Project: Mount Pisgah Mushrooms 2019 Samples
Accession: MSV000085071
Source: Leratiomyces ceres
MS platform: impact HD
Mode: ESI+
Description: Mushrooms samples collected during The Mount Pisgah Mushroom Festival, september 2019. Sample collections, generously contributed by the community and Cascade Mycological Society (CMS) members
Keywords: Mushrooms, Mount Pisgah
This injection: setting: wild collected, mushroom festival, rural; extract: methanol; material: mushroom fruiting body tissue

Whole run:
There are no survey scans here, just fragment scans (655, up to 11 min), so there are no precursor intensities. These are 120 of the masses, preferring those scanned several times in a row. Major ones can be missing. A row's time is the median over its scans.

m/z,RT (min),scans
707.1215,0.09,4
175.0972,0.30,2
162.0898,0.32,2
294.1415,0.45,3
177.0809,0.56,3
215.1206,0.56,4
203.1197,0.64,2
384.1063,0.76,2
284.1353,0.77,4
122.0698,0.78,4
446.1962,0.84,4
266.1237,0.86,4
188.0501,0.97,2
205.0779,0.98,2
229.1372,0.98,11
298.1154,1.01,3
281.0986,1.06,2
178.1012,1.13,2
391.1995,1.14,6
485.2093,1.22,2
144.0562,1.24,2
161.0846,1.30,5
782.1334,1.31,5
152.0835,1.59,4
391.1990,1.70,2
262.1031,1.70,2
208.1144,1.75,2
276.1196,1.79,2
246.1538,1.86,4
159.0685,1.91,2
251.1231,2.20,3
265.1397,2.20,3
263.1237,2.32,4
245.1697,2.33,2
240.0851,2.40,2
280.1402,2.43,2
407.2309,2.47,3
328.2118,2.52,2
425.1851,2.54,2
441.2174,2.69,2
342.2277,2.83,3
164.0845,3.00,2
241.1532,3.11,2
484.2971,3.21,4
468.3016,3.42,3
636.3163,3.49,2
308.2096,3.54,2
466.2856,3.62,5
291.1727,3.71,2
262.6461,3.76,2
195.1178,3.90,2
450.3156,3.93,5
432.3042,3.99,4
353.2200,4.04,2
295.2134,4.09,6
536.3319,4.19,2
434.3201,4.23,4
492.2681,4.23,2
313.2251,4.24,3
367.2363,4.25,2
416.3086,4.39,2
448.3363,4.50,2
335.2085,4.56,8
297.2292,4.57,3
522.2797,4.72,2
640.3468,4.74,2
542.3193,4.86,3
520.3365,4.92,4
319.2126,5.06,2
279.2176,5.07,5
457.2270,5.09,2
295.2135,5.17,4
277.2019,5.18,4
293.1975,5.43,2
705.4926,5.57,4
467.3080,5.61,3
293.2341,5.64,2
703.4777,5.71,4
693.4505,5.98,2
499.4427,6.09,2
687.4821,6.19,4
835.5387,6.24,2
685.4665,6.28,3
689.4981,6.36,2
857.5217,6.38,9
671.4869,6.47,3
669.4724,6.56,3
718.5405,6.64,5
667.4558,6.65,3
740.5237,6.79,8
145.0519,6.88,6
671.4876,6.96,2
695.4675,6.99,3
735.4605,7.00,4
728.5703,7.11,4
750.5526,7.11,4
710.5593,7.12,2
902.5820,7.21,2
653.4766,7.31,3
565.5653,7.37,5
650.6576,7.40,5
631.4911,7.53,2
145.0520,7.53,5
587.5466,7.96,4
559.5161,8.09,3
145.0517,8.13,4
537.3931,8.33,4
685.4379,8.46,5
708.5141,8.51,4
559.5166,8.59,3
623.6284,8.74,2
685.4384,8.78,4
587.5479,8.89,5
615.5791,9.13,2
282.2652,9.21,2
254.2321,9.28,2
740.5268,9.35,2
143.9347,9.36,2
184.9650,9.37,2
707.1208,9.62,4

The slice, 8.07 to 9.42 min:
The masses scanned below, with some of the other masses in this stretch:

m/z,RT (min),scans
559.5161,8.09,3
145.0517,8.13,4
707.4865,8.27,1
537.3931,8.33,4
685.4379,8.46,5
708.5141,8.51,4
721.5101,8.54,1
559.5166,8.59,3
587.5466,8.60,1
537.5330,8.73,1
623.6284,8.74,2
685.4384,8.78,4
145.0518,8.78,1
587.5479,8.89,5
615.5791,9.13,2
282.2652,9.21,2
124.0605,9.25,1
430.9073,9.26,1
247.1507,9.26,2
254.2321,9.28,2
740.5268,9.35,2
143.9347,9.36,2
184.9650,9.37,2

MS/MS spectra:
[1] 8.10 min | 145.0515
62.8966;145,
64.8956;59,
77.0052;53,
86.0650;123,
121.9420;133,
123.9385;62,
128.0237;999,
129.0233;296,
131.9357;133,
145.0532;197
Candidate ion formulas, none certain: C7H5N4+ 0.83. Mass differences fit NH3 to 128.0237.

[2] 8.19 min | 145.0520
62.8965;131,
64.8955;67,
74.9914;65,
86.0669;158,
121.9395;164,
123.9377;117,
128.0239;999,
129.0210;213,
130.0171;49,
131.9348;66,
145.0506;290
Candidate ion formulas, none certain: C7H5N4+ 0.62.

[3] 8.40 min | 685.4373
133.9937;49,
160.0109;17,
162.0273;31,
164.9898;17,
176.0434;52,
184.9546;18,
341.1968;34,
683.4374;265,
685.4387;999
Best ion formula, uncertain: C42H63NaO4P+. This ion alone may not settle the call.

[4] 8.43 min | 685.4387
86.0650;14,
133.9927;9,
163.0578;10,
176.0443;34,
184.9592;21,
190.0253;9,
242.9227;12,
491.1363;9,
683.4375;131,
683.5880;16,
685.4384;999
Best ion formula, uncertain: C42H63NaO4P+. This ion alone may not settle the call.

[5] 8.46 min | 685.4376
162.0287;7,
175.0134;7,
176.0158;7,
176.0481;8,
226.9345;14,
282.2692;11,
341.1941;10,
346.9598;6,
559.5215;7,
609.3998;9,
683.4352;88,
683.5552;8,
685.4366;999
The ion is C42H63NaO4P+. This ion alone may not settle the call.

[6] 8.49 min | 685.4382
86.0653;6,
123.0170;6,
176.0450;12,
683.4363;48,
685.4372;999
The ion is C42H63NaO4P+. This ion alone may not settle the call.

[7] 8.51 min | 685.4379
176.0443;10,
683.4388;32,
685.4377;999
The ion is C42H63NaO4P+. This ion alone may not settle the call.

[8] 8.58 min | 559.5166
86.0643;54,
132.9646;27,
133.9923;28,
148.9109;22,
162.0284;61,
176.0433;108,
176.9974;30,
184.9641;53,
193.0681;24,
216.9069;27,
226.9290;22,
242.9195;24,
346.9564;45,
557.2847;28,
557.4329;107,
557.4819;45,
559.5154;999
Reads as inorganic or metal-containing ion. This scan alone may not settle the call. (p = 0.78)

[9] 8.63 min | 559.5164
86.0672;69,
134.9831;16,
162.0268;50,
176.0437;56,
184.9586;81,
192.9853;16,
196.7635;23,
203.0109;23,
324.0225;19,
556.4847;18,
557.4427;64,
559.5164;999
Reads as inorganic or metal-containing ion. This scan alone may not settle the call. (p = 0.78)

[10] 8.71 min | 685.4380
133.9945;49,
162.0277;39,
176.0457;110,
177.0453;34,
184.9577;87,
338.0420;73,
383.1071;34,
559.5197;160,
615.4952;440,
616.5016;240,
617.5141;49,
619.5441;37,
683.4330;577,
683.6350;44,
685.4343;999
Best ion formula, uncertain: C42H63NaO4P+. This ion alone may not settle the call. Much of the strong signal is not assigned to this ion.

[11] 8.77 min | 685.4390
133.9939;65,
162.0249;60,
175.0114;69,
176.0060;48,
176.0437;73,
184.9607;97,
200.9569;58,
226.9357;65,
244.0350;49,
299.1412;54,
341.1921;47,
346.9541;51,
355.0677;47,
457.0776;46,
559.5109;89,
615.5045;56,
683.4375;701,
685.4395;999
Best ion formula, uncertain: C42H63NaO4P+. This ion alone may not settle the call.

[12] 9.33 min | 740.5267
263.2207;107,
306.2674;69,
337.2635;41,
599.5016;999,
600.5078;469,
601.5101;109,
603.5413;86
Level 3: PE 36:4 | C41H74NO8P | [M+H]+. Only the total of carbons and double bonds is known.
Assigned peaks:
- 263.2207 C14H31O4+
- 599.5016 C39H67O4+

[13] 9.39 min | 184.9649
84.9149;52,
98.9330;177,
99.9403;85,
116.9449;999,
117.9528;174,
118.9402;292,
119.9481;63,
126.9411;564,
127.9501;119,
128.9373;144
Reads as inorganic or metal-containing ion. (p = 0.80)

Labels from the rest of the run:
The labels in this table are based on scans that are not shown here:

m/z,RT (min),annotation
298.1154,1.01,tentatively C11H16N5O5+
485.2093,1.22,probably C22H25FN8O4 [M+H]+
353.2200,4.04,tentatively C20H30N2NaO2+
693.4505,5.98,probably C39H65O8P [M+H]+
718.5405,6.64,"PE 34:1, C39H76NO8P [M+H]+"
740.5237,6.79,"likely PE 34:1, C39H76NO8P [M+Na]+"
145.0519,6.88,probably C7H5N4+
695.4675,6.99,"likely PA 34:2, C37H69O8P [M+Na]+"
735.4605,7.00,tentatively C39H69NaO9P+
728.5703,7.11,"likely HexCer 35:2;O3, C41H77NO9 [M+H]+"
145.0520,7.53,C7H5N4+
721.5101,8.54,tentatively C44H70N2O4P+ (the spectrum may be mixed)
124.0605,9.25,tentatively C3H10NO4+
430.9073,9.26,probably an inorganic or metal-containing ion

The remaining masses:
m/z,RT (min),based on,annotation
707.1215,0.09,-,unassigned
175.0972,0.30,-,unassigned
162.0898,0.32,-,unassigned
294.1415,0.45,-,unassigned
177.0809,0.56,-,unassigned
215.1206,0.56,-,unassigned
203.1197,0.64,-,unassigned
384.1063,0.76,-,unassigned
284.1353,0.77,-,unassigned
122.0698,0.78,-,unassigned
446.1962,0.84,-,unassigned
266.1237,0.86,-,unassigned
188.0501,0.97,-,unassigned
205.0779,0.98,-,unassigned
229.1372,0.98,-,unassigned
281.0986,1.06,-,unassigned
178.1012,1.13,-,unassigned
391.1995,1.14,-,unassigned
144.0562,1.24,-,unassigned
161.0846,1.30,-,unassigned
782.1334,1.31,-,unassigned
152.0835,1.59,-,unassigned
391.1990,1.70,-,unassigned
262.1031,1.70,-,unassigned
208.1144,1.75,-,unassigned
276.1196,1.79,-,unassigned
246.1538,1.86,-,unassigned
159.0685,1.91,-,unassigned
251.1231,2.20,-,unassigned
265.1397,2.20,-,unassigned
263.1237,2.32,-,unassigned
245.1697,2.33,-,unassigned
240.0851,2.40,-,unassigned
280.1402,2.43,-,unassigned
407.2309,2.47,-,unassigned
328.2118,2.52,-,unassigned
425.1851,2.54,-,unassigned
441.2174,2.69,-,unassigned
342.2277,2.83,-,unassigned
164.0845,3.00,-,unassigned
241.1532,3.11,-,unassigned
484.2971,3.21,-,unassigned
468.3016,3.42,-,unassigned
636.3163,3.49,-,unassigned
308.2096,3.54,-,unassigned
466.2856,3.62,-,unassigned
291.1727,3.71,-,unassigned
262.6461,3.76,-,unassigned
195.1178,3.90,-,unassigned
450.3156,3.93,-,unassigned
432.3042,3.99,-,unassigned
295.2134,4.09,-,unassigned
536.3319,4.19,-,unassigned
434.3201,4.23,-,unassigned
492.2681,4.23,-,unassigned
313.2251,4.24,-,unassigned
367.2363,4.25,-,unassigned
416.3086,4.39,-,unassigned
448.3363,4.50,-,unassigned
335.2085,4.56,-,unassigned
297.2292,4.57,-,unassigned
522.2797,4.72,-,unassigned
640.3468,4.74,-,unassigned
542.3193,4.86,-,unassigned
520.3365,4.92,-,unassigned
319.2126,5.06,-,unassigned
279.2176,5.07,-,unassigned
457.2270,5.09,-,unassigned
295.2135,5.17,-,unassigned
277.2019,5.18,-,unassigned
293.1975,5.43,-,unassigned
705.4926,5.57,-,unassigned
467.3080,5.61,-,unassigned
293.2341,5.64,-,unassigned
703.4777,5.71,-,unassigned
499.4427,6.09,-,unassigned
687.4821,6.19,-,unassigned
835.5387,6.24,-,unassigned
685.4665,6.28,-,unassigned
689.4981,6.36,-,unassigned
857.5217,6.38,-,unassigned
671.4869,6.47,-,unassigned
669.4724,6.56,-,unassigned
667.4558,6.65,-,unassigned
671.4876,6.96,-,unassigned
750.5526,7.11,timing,probably [M+Na]+ of the molecule that gives 728.5703 (likely HexCer 35:2;O3)
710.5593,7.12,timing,probably [M+H-H2O]+ of the molecule that gives 728.5703 (likely HexCer 35:2;O3)
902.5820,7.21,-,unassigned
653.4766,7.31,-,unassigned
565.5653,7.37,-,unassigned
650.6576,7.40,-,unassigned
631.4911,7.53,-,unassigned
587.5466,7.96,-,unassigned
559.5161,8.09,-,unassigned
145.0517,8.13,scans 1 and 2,unassigned
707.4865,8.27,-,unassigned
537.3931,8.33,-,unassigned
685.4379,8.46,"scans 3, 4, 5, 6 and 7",tentatively C42H63NaO4P+
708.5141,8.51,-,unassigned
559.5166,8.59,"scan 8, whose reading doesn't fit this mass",unassigned
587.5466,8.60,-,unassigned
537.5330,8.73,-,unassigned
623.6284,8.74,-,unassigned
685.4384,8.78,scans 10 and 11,tentatively C42H63NaO4P+ (the spectrum may be mixed)
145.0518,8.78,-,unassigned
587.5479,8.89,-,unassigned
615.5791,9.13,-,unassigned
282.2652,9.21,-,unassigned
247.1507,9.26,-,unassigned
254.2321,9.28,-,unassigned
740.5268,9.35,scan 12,"PE 36:4, C41H74NO8P [M+H]+"
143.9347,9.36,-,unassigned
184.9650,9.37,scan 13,probably an inorganic or metal-containing ion
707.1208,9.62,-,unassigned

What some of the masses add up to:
- At 7.11 min, 3 masses probably come from one molecule, likely HexCer 35:2;O3 (C41H77NO9): 728.5703 [M+H]+, 750.5526 [M+Na]+ and 710.5593 [M+H-H2O]+.